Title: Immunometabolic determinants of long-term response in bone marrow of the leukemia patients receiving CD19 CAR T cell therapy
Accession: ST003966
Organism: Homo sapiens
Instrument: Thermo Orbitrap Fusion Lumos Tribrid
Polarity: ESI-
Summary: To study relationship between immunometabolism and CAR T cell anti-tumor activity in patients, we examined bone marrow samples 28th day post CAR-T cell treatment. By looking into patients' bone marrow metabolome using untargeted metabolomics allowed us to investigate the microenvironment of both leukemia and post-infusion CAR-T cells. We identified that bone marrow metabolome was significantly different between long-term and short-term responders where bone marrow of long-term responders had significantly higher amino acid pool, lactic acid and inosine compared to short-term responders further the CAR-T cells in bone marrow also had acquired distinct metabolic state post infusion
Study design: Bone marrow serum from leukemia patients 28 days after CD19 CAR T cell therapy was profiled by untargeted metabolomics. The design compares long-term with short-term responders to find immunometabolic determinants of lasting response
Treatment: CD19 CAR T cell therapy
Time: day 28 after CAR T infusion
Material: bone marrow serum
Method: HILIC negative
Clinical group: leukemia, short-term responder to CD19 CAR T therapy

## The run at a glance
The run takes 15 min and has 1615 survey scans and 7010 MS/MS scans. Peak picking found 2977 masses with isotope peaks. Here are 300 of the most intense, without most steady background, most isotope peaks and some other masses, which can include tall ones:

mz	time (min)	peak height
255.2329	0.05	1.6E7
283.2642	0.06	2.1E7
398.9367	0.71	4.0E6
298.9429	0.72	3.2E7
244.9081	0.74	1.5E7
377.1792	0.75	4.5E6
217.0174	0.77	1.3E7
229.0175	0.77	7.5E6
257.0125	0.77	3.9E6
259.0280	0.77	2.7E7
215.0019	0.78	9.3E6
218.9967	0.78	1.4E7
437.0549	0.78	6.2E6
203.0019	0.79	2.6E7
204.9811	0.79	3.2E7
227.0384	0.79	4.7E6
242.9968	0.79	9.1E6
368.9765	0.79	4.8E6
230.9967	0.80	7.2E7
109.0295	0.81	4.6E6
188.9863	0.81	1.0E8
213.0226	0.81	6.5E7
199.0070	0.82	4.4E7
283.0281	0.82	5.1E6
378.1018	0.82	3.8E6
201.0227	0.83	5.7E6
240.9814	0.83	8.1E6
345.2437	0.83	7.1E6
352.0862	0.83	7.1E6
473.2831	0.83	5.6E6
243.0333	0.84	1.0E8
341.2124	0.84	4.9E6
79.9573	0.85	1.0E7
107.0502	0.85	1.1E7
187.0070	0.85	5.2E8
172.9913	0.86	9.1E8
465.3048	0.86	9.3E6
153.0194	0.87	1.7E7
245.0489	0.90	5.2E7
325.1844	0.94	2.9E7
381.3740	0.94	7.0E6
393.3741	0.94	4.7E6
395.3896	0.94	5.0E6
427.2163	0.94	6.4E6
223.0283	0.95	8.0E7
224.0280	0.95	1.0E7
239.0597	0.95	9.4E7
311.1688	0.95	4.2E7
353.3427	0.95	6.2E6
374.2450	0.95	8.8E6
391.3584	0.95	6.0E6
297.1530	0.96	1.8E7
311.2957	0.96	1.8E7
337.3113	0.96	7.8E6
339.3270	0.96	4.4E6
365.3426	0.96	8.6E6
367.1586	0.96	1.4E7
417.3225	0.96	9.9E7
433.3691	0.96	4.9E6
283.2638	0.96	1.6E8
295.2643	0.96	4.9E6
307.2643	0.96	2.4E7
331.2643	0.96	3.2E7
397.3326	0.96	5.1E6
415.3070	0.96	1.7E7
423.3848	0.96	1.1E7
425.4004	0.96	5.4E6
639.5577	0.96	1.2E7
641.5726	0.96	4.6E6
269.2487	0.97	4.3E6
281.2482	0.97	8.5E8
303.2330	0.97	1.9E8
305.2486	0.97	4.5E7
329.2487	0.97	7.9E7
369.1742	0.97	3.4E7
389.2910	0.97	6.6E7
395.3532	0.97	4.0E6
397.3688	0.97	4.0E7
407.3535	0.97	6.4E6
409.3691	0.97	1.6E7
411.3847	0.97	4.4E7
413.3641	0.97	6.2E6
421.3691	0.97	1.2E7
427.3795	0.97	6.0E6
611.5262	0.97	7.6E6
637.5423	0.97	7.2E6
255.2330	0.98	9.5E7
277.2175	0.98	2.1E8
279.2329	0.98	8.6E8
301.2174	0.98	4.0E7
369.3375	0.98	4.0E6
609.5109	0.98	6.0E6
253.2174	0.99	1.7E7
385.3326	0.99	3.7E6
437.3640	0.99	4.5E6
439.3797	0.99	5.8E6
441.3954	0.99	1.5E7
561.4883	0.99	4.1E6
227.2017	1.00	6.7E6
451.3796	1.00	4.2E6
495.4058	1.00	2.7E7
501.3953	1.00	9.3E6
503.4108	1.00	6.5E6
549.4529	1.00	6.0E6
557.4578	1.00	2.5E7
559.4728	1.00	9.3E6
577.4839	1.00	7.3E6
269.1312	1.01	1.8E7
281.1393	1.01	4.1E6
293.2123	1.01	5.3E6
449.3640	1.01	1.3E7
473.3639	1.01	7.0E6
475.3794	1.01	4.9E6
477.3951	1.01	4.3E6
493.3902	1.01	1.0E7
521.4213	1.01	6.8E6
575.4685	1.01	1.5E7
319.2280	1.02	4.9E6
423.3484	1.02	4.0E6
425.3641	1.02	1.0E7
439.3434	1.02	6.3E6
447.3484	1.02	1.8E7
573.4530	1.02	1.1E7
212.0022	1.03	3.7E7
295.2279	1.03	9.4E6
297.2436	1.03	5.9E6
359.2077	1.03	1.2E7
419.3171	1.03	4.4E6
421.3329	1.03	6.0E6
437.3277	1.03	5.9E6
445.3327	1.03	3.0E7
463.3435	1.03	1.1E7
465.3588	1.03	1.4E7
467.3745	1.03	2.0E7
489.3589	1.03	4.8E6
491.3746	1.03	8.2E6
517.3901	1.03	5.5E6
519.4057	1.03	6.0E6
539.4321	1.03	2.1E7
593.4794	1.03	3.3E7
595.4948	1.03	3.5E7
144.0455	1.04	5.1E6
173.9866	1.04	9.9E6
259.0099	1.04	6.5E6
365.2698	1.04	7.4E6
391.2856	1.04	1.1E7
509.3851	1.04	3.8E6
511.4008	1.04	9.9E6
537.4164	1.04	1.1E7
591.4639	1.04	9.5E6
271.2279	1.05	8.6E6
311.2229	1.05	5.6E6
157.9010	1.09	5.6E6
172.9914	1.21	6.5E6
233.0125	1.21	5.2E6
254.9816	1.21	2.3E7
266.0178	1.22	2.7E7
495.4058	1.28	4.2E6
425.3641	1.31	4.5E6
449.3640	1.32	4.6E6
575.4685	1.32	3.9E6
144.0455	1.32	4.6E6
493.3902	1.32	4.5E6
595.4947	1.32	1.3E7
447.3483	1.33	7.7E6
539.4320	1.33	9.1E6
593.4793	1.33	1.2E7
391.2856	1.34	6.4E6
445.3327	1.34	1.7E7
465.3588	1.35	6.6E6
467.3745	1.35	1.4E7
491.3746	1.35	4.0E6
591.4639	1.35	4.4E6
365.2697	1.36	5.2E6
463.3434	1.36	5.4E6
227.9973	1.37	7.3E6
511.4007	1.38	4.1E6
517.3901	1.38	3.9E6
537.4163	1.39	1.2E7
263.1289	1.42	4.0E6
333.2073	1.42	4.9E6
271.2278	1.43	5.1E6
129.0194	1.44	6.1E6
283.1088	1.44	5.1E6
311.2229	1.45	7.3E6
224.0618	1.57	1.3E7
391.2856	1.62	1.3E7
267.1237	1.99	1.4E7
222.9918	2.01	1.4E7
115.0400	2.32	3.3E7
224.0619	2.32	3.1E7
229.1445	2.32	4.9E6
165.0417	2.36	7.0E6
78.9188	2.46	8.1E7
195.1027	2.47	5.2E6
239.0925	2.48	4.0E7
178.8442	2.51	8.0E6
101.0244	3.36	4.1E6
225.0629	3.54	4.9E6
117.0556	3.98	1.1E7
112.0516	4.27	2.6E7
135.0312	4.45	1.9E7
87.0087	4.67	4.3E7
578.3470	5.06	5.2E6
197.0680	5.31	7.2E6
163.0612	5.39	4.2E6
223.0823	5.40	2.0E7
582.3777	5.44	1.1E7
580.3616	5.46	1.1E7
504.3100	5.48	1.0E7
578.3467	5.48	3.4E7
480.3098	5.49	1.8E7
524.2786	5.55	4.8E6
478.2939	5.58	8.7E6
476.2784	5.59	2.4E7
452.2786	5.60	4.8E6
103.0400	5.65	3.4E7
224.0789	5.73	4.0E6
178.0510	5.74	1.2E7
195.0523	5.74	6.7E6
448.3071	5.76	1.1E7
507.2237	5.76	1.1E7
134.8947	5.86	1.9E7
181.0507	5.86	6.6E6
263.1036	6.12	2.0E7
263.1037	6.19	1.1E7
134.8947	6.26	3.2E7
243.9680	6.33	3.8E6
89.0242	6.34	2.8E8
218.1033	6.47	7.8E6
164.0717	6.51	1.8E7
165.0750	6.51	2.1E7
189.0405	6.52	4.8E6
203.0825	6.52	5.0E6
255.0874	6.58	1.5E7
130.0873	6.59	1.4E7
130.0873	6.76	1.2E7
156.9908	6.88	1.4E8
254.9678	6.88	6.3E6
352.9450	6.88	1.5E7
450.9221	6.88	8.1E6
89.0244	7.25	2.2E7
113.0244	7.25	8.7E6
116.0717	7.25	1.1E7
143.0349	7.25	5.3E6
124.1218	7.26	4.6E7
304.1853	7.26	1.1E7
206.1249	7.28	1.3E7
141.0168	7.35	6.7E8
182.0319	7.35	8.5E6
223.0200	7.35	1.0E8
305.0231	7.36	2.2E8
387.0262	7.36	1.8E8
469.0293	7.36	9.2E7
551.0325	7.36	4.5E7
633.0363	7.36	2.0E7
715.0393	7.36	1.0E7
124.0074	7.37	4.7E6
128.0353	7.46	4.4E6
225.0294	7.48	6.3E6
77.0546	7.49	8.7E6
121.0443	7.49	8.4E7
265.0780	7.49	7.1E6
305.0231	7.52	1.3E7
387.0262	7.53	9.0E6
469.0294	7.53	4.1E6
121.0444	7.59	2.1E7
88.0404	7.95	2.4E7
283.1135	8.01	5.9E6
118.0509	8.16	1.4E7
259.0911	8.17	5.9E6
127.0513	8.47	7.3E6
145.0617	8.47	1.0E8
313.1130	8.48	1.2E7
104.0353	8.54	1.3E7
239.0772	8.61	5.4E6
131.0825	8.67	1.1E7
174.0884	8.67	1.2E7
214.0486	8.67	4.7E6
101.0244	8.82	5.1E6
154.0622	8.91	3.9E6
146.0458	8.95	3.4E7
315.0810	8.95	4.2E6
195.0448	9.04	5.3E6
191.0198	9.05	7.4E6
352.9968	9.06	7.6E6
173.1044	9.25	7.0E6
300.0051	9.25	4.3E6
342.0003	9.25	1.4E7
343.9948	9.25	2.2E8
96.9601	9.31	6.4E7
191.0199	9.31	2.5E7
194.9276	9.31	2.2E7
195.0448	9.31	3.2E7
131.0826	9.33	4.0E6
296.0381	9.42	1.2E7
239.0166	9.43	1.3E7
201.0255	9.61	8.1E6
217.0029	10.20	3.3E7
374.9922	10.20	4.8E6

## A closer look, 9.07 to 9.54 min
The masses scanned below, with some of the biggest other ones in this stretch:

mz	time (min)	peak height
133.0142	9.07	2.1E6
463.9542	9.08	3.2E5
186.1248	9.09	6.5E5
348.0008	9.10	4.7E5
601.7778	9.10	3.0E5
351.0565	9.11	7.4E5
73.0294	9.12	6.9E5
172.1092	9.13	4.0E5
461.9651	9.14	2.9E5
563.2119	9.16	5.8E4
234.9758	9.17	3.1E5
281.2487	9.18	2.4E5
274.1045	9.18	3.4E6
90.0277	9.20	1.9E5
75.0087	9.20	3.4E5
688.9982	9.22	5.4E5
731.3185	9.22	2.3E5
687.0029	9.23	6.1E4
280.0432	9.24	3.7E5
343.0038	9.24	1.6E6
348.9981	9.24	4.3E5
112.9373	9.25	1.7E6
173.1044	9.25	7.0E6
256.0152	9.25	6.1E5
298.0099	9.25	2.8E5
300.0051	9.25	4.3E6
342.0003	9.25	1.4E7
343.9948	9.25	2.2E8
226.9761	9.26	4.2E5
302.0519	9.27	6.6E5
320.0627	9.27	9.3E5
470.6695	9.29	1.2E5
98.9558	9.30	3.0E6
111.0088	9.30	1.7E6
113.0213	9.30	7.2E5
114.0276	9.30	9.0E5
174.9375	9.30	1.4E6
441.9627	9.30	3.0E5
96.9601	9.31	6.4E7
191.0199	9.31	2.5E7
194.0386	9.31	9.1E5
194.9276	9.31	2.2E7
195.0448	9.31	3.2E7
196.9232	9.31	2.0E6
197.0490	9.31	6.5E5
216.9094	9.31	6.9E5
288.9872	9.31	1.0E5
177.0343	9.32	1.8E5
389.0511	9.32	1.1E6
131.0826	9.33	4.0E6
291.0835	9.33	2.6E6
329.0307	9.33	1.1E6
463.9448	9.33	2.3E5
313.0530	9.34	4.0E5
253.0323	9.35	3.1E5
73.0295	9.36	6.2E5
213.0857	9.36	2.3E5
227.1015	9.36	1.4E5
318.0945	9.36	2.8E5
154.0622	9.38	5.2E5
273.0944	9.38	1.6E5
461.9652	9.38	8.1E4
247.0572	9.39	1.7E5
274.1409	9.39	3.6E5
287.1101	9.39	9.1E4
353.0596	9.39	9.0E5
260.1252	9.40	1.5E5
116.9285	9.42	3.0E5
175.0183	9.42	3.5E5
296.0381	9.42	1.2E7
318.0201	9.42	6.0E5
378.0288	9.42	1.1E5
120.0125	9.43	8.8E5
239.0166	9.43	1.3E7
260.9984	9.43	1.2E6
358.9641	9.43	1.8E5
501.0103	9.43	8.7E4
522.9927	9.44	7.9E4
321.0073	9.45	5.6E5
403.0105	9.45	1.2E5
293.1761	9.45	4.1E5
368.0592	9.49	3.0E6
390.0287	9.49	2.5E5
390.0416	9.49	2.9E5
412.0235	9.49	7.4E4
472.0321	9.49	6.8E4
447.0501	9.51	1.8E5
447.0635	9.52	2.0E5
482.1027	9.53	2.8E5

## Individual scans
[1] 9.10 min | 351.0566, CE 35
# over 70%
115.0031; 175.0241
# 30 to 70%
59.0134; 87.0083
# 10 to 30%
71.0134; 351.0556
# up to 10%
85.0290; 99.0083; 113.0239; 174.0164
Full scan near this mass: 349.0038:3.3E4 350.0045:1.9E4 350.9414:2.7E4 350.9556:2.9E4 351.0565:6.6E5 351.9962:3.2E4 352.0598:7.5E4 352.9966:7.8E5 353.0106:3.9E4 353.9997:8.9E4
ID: Ion formula C12H15O12-; adduct and structure open. (p = 1.00). Likely class: Dihydrofurans.
Fragment ions: 59.0134 C2H3O2-; 71.0134 C3H3O2-; 85.0290 C4H5O2-; 87.0083 C3H3O3-; 99.0083 C4H3O3-; 113.0239 C5H5O3-; 115.0031 C4H3O4-; 175.0241 C6H7O6-; 351.0556 C12H15O12- (precursor)

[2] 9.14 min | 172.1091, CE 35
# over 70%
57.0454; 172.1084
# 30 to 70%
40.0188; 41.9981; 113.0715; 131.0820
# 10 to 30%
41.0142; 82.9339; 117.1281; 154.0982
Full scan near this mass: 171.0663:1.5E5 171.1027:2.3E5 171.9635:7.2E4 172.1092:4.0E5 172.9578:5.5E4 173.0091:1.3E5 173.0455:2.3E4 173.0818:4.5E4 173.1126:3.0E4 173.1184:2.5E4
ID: Level 3: C7H15N3O2 | [M-H]- | NIO or isomer | CC(N)=NCCCC(N)C(=O)O. Compound class: Organic acids and derivatives / Carboxylic acids and derivatives.
Fragment ions: 40.0188 C2H2N-; 57.0454 C2H5N2-; 113.0715 C5H9N2O-; 131.0820 C5H11N2O2-; 154.0982 C7H12N3O-; 172.1084 C7H14N3O2- (precursor)

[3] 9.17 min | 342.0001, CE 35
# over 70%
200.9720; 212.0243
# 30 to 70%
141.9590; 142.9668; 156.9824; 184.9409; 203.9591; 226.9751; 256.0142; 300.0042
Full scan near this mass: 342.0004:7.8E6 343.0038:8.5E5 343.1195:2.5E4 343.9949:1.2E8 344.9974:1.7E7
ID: Reads as inorganic or metal-containing ion. (p = 0.65)

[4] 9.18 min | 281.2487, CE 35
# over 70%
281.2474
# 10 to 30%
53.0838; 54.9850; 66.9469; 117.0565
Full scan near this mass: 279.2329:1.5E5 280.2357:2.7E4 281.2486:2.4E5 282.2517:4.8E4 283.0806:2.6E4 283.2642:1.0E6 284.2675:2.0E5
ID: Best ion formula, uncertain: C18H33O2-.

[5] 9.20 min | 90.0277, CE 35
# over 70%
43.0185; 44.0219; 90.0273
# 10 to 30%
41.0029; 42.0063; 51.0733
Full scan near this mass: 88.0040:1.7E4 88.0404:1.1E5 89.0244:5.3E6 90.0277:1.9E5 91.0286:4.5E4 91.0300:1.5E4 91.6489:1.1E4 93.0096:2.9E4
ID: Ion formula C3H5O3-; adduct and structure open. What was isolated is the M+1 isotope of that ion.

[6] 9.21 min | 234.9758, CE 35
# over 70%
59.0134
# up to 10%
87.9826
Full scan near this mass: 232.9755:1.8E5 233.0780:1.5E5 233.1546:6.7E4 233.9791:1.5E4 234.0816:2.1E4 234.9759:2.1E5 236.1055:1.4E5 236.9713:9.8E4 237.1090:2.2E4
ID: Fragments with one fitting formula: 59.0134 C2H3O2-. Tentative formulas, best first: C6H4ClN2O6- 0.10.

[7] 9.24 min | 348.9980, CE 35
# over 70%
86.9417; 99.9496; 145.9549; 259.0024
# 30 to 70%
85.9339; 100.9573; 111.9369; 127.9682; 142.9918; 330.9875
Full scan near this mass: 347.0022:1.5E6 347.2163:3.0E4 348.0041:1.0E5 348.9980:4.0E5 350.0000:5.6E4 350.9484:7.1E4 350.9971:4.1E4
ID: Reads as inorganic or metal-containing ion. (p = 0.80)

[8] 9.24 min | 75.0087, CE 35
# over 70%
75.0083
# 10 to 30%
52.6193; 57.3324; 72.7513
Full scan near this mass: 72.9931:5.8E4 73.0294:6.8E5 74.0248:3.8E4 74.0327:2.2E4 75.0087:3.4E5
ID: Ion formula C2H3O3-; adduct and structure open. Possibly formed in the source.

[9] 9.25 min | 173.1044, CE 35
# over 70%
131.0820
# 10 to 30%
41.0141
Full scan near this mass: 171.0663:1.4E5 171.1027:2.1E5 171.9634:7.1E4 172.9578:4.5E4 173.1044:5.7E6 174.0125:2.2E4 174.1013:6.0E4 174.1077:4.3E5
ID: Ion formula C6H13N4O2-; adduct and structure open. (p = 1.00). Likely class: Carboxylic acids and derivatives.
Fragment ions: 131.0820 C5H11N2O2-

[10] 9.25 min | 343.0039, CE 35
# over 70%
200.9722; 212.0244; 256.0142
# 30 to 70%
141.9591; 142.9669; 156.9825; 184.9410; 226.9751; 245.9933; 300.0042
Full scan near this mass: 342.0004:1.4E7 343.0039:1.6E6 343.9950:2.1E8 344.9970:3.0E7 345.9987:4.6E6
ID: Reads as inorganic or metal-containing ion. (p = 0.80)

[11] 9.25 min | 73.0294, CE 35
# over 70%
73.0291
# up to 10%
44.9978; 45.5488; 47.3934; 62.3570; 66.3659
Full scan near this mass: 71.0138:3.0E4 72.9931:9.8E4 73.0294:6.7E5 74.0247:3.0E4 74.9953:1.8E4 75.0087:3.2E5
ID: Ion formula C3H5O2-; adduct and structure open. This scan alone may not settle the call.

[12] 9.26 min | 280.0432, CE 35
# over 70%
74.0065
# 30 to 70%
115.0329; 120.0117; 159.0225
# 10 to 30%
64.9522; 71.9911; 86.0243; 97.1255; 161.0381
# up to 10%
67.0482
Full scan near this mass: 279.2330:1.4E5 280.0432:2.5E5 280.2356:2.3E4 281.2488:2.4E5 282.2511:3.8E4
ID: Ion formula C8H14N3O4S2-; adduct and structure open. (p = 1.00).
Fragment ions: 64.9522 HS2-; 71.9911 C2H2NS-; 74.0065 C2H4NS-; 86.0243 C3H4NO2-; 115.0329 C4H7N2S-; 120.0117 C3H6NO2S-; 159.0225 C5H7N2O2S-; 161.0381 C5H9N2O2S-

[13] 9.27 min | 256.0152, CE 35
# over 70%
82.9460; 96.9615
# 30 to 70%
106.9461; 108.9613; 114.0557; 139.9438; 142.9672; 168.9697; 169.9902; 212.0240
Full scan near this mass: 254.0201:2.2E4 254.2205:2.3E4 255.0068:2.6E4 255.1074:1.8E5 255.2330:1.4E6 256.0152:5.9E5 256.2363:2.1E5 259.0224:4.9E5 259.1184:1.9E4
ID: Reads as inorganic or metal-containing ion. (p = 0.80)

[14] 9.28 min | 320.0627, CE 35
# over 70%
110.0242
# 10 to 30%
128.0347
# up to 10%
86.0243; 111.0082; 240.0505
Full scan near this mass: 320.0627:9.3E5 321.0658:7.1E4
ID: [M-H]- of C11H15NO10; a weak lead is O=C(O)CCC(NC(=O)C(O)(CC(=O)O)CC(=O)O)C(=O)O or something close to it. (p = 0.51). Likely class: Carboxylic acids and derivatives.
Fragment ions: 86.0243 C3H4NO2-; 110.0242 C5H4NO2-; 111.0082 C5H3O3-; 128.0347 C5H6NO3-; 240.0505 C10H10NO6-

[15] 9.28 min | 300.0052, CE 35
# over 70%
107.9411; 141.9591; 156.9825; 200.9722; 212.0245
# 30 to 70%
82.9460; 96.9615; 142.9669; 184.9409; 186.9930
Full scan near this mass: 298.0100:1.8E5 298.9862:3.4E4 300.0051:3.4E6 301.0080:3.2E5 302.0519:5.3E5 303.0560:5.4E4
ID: Reads as inorganic or metal-containing ion. (p = 0.80)

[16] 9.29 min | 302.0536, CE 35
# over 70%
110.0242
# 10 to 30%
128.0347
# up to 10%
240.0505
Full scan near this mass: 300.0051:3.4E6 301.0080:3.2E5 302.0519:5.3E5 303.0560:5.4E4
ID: Fragments with one fitting formula: 128.0347 C5H6NO3-, 110.0242 C5H4NO2-.

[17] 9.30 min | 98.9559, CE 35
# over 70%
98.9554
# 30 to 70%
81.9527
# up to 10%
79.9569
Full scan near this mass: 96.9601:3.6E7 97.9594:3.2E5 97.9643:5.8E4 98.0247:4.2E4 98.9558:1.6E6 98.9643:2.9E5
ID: Reads as inorganic or metal-containing ion. (p = 0.80)

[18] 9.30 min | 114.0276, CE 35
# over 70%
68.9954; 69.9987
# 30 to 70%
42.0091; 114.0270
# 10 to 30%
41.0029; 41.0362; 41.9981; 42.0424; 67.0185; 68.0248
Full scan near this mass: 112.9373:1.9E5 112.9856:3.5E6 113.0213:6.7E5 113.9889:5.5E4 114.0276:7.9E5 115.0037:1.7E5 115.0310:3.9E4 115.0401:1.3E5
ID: Unknown.

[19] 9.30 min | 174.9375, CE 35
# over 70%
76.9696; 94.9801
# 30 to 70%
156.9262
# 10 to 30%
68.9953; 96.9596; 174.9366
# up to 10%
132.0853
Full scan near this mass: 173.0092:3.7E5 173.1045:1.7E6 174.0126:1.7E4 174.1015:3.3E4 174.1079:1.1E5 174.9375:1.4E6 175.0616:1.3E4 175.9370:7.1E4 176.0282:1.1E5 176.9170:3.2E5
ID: Reads as inorganic or metal-containing ion. (p = 0.80)

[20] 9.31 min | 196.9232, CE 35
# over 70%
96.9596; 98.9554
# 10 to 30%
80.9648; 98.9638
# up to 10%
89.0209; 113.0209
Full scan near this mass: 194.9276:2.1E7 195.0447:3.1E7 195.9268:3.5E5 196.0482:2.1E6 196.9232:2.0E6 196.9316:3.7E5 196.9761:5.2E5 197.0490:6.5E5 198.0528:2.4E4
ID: Reads as inorganic or metal-containing ion. This scan alone may not settle the call. (p = 0.78)

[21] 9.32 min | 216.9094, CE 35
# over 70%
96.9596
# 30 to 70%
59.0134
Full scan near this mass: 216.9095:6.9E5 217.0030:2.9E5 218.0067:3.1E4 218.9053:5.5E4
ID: Reads as inorganic or metal-containing ion. This scan alone may not settle the call. (p = 0.78)

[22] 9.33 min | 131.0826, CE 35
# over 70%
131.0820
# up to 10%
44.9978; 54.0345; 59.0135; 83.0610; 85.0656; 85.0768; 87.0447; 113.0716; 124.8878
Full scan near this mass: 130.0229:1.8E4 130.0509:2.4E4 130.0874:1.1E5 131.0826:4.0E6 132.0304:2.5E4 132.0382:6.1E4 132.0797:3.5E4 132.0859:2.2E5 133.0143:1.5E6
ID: Ion formula C5H11N2O2-; adduct and structure open. This scan alone may not settle the call. (p = 0.96).
Fragment ions: 44.9978 CHO2-; 54.0345 C3H4N-; 59.0135 C2H3O2-; 83.0610 C4H7N2-; 85.0768 C4H9N2-; 87.0447 C4H7O2-; 113.0716 C5H9N2O-; 131.0820 C5H11N2O2- (precursor)

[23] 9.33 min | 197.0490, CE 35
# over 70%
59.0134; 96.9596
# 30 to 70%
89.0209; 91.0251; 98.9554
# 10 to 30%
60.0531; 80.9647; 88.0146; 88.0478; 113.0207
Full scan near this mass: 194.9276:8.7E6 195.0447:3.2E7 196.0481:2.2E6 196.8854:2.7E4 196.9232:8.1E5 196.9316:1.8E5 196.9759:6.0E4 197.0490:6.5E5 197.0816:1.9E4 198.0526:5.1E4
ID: Best ion formula, uncertain: C6H13O5S-. Much of the strong signal is not assigned to this ion. The spectrum may be mixed.

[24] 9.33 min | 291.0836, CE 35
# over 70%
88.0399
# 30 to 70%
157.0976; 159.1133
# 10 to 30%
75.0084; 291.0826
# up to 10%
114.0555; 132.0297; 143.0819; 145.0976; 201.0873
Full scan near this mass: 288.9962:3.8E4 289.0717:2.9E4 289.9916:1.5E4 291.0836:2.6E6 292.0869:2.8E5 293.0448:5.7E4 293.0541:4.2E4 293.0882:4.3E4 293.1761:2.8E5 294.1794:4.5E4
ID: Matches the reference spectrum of EDTA. Formula C10H16N2O8, ion [M-H]-, structure O=C(O)CN(CCN(CC(=O)O)CC(=O)O)CC(=O)O.
Fragment ions: 75.0084 C2H3O3-; 88.0399 C3H6NO2-; 114.0555 C5H8NO2-; 132.0297 C4H6NO4-; 143.0819 C6H11N2O2-; 145.0976 C6H13N2O2-; 157.0976 C7H13N2O2-; 159.1133 C7H15N2O2-; 201.0873 C8H13N2O4-; 291.0826 C10H15N2O8- (precursor)

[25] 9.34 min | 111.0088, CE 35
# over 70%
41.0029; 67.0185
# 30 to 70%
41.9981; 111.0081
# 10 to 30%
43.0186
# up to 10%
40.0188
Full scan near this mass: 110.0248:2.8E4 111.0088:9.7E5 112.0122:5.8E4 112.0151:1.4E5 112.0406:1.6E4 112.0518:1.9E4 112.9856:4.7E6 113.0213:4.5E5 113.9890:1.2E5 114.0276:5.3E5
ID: Ion formula C5H3O3-; adduct and structure open. Possibly formed in the source. (p = 1.00).
Fragment ions: 41.0029 C2HO-; 67.0185 C4H3O-; 111.0081 C5H3O3- (precursor)

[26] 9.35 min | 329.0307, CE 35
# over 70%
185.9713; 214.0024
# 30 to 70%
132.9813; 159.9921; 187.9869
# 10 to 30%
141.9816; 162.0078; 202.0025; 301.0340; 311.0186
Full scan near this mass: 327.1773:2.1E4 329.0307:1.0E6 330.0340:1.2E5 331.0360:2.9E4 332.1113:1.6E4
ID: Losses from the precursor: H2O to 311.0186, CO to 301.0340. Tentative formulas, best first: C8H15N2O8P2- 0.11.

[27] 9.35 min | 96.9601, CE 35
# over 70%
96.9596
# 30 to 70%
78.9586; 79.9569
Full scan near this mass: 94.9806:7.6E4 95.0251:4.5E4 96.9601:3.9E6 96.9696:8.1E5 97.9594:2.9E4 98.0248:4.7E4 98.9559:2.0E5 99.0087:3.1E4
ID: Ion formula HO4S-; adduct and structure open. Possibly formed in the source. (p = 0.95)

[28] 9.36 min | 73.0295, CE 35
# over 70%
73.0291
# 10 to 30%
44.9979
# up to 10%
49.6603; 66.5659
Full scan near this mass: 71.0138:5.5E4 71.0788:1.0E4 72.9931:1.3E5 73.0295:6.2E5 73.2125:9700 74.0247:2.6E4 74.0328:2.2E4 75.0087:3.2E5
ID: Ion formula C3H5O2-; adduct and structure open. This scan alone may not settle the call.

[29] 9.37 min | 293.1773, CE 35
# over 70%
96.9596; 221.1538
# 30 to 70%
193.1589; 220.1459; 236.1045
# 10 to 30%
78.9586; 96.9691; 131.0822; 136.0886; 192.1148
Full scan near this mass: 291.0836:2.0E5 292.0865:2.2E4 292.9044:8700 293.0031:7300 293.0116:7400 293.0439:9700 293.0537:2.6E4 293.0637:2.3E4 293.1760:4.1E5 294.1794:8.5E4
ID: Unknown.

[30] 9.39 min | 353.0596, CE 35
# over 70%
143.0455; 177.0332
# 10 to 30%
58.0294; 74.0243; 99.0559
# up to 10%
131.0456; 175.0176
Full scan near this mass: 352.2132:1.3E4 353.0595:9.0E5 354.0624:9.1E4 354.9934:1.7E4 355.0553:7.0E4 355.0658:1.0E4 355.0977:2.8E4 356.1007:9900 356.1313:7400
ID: [M-H]- of C10H18N4O6S2; a weak lead is Cys-Gly disulfide, NC(CSSCC(N)C(=O)NCC(=O)O)C(=O)NCC(=O)O or something close to it. (p = 0.68). Likely class: Carboxylic acids and derivatives.
Fragment ions: 58.0294 C2H4NO-; 74.0243 C2H4NO2-; 99.0559 C4H7N2O-; 131.0456 C4H7N2O3-; 143.0455 C5H7N2O3-; 175.0176 C5H7N2O3S-; 177.0332 C5H9N2O3S-

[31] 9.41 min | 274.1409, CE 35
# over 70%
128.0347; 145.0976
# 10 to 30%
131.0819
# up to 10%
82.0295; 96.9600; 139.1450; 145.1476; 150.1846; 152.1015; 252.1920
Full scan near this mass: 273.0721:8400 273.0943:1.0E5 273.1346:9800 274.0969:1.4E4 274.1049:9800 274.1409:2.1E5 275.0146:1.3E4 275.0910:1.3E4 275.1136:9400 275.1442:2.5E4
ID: Best ion formula, uncertain: C11H20N3O5-. (p = 0.79).
Fragment ions: 82.0295 C4H4NO-; 128.0347 C5H6NO3-; 131.0819 C5H11N2O2-; 145.0976 C6H13N2O2-

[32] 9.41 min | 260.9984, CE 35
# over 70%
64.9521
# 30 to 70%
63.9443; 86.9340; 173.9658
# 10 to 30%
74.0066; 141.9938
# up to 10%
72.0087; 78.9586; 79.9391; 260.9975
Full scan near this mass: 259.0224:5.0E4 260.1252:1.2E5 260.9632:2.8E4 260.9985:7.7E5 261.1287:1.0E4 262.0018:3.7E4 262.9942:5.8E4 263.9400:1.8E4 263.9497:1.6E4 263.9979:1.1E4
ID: Likely Cystine, NC(CSSCC(N)C(=O)O)C(=O)O (C6H12N2O4S2, [M+Na-2H]-). (p = 0.88). Likely class: Carboxylic acids and derivatives. Another ion of the same compound would help confirm this.
Fragment ions: 64.9521 HS2-; 74.0066 C2H4NS-; 86.9340 NaS2-; 141.9938 C3H5NNaO2S-; 173.9658 C3H5NNaO2S2-; 260.9975 C6H10N2NaO4S2- (precursor)

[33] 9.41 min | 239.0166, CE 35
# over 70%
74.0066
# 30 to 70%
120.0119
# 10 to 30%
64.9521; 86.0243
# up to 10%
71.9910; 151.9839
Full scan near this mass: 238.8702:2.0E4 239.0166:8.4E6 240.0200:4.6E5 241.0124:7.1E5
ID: Elutes with scan 32, and the two masses fit one molecule, C6H12N2O4S2, as [M+Na-2H]- there and [M-H]- here. C6H12N2O4S2, seen as [M-H]-. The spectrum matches Cystine, NC(CSSCC(N)C(=O)O)C(=O)O (MSI level 2).
Fragment ions: 64.9521 HS2-; 71.9910 C2H2NS-; 74.0066 C2H4NS-; 86.0243 C3H4NO2-; 120.0119 C3H6NO2S-; 151.9839 C3H6NO2S2-

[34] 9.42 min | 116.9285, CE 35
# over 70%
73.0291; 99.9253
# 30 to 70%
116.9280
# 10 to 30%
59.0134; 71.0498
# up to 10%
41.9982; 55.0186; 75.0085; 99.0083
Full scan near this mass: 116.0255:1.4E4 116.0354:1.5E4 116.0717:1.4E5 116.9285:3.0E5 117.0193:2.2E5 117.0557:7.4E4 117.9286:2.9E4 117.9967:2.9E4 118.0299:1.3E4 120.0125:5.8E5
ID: Unknown. The spectrum may be mixed.

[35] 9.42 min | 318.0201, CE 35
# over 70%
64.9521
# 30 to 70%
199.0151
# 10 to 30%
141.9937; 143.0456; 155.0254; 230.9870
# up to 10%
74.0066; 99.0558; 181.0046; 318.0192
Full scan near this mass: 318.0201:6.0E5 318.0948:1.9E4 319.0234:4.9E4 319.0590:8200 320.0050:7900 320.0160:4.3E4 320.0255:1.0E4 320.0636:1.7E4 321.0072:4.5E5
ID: [M+Na-2H]- of C8H15N3O5S2; probably Cystinylglycine, NC(CSSCC(N)C(=O)NCC(=O)O)C(=O)O or a near isomer. (p = 0.71). Likely class: Carboxylic acids and derivatives. Another ion of the same compound would help confirm this.
Fragment ions: 64.9521 HS2-; 74.0066 C2H4NS-; 99.0558 C4H7N2O-; 141.9937 C3H5NNaO2S-; 143.0456 C5H7N2O3-; 155.0254 C4H8N2NaOS-; 181.0046 C5H6N2NaO2S-; 199.0151 C5H8N2NaO3S-; 230.9870 C5H8N2NaO3S2-; 318.0192 C8H13N3NaO5S2- (precursor)

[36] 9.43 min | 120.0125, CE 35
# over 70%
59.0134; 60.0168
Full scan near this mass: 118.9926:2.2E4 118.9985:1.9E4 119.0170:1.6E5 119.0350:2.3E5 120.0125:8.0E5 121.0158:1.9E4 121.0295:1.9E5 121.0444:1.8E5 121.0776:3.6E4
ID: Ion formula C3H6NO2S-; adduct and structure open. Much of the strong signal is not assigned to this ion.

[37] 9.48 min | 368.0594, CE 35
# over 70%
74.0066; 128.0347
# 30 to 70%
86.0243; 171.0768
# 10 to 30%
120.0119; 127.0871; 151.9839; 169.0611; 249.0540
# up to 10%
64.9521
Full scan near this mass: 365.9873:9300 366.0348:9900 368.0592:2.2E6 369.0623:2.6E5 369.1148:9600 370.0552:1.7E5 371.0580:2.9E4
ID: [M-H]- of C11H19N3O7S2; best candidate, uncertain: NC(CCC(=O)NC(CSSCC(N)C(=O)O)C(=O)O)C(=O)O. (p = 0.64). Likely class: Carboxylic acids and derivatives.
Fragment ions: 64.9521 HS2-; 74.0066 C2H4NS-; 86.0243 C3H4NO2-; 120.0119 C3H6NO2S-; 127.0871 C6H11N2O-; 128.0347 C5H6NO3-; 169.0611 C7H9N2O3-; 171.0768 C7H11N2O3-; 249.0540 C8H13N2O5S-
Ranked candidates for C11H19N3O7S2 [M-H]-: NC(CCC(=O)NC(CSSCC(N)C(=O)O)C(=O)O)C(=O)O, p=0.64; gamma-glutamylcystine, NC(CCC(=O)C(SSCC(N)C(=O)O)C(N)C(=O)O)C(=O)O, p=0.05; something else, p=0.31

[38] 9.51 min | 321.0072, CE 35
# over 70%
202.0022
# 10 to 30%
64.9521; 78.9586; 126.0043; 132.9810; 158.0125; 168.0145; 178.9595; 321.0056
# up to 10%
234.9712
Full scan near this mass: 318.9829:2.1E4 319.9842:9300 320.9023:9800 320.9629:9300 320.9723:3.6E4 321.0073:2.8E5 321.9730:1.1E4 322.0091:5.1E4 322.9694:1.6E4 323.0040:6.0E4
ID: Reads as inorganic or metal-containing ion. (p = 0.80)

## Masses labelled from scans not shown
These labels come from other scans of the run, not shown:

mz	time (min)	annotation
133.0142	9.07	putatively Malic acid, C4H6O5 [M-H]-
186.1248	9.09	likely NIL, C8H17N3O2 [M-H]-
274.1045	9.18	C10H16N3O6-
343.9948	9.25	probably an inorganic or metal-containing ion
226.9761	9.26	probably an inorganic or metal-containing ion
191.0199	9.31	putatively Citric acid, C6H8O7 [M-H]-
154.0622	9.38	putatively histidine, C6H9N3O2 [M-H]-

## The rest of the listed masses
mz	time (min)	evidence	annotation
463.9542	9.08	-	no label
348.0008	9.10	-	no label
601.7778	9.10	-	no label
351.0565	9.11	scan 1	C12H15O12-
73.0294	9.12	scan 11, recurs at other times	probably C3H5O2- (perhaps background, or a peak's tail)
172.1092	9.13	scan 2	tentatively NIO or an isomer, C7H15N3O2 [M-H]-
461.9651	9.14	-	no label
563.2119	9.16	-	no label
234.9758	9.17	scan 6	no label
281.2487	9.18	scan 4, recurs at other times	tentatively C18H33O2- (perhaps background, or a peak's tail)
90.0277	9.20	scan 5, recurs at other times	perhaps an isotope peak of C3H5O3- (perhaps background, or a peak's tail)
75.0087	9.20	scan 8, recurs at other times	probably C2H3O3- (perhaps background, or a peak's tail)
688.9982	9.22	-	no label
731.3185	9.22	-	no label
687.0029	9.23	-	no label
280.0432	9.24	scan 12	C8H14N3O4S2-
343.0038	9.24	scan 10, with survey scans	probably an isotope peak of 342.0003
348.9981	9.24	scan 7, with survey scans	probably an isotope peak of 347.0022
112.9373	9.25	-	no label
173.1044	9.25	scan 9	C6H13N4O2-
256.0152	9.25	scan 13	probably an inorganic or metal-containing ion
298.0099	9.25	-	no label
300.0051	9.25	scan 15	probably an inorganic or metal-containing ion
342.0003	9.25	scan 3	probably an inorganic or metal-containing ion
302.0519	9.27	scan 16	no label
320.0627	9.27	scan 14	tentatively O=C(O)CCC(NC(=O)C(O)(CC(=O)O)CC(=O)O)C(=O)O or an isomer, C11H15NO10 [M-H]-
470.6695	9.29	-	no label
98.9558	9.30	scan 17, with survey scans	probably an isotope peak of 96.9601
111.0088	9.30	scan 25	C5H3O3-
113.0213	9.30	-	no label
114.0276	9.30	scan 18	no label
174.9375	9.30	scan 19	probably an inorganic or metal-containing ion
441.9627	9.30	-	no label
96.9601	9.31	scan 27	probably HO4S-
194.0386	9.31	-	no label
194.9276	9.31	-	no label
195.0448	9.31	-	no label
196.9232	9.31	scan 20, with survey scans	probably an isotope peak of 194.9276
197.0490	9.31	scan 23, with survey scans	probably an isotope peak of 195.0448, and not the ion that its scan alone suggests
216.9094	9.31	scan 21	probably an inorganic or metal-containing ion
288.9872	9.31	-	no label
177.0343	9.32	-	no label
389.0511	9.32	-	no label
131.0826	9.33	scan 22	probably C5H11N2O2-
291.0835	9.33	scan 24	putatively EDTA, C10H16N2O8 [M-H]-, usually a lab contaminant
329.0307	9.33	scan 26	no label
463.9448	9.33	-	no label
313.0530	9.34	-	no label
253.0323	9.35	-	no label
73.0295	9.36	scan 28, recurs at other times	probably C3H5O2- (perhaps background, or a peak's tail)
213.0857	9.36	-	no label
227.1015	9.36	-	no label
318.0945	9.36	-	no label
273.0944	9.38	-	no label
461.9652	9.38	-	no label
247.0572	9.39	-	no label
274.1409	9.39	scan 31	tentatively C11H20N3O5-
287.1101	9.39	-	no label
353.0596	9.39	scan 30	tentatively Cys-Gly disulfide or an isomer, C10H18N4O6S2 [M-H]-
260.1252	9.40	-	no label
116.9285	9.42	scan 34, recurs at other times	no label (perhaps background, or a peak's tail)
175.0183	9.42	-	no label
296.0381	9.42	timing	probably [M-H]- of the molecule that gives 318.0201 (likely Cystinylglycine or an isomer)
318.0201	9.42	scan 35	likely Cystinylglycine or an isomer, C8H15N3O5S2 [M+Na-2H]-
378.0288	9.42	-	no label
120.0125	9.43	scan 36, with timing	C3H6NO2S-, probably an in-source fragment of the molecule that gives 239.0166 (putatively Cystine)
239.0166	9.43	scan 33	putatively Cystine, C6H12N2O4S2 [M-H]-
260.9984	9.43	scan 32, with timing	probably [M+Na-2H]- of the molecule that gives 239.0166 (putatively Cystine)
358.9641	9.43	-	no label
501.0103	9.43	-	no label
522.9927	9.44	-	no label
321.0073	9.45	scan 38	probably an inorganic or metal-containing ion
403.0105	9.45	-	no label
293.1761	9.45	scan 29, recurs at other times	no label (perhaps background, or a peak's tail)
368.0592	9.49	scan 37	tentatively NC(CCC(=O)NC(CSSCC(N)C(=O)O)C(=O)O)C(=O)O, C11H19N3O7S2 [M-H]-
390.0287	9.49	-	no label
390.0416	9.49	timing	probably [M+Na-2H]- of the molecule that gives 368.0592 (tentatively NC(CCC(=O)NC(CSSCC(N)C(=O)O)C(=O)O)C(=O)O)
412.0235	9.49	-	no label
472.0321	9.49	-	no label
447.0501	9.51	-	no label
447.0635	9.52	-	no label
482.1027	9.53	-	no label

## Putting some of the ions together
- At 9.42 min, 2 masses probably come from one molecule, likely Cystinylglycine or an isomer (C8H15N3O5S2): 318.0201 [M+Na-2H]- and 296.0381 [M-H]-.
- At 9.43 min, 3 masses probably come from one molecule, putatively Cystine (C6H12N2O4S2): 239.0166 [M-H]-, 260.9984 [M+Na-2H]- and 120.0125 fragment.
- At 9.49 min, 2 masses probably come from one molecule, tentatively NC(CCC(=O)NC(CSSCC(N)C(=O)O)C(=O)O)C(=O)O (C11H19N3O7S2): 368.0592 [M-H]- and 390.0416 [M+Na-2H]-.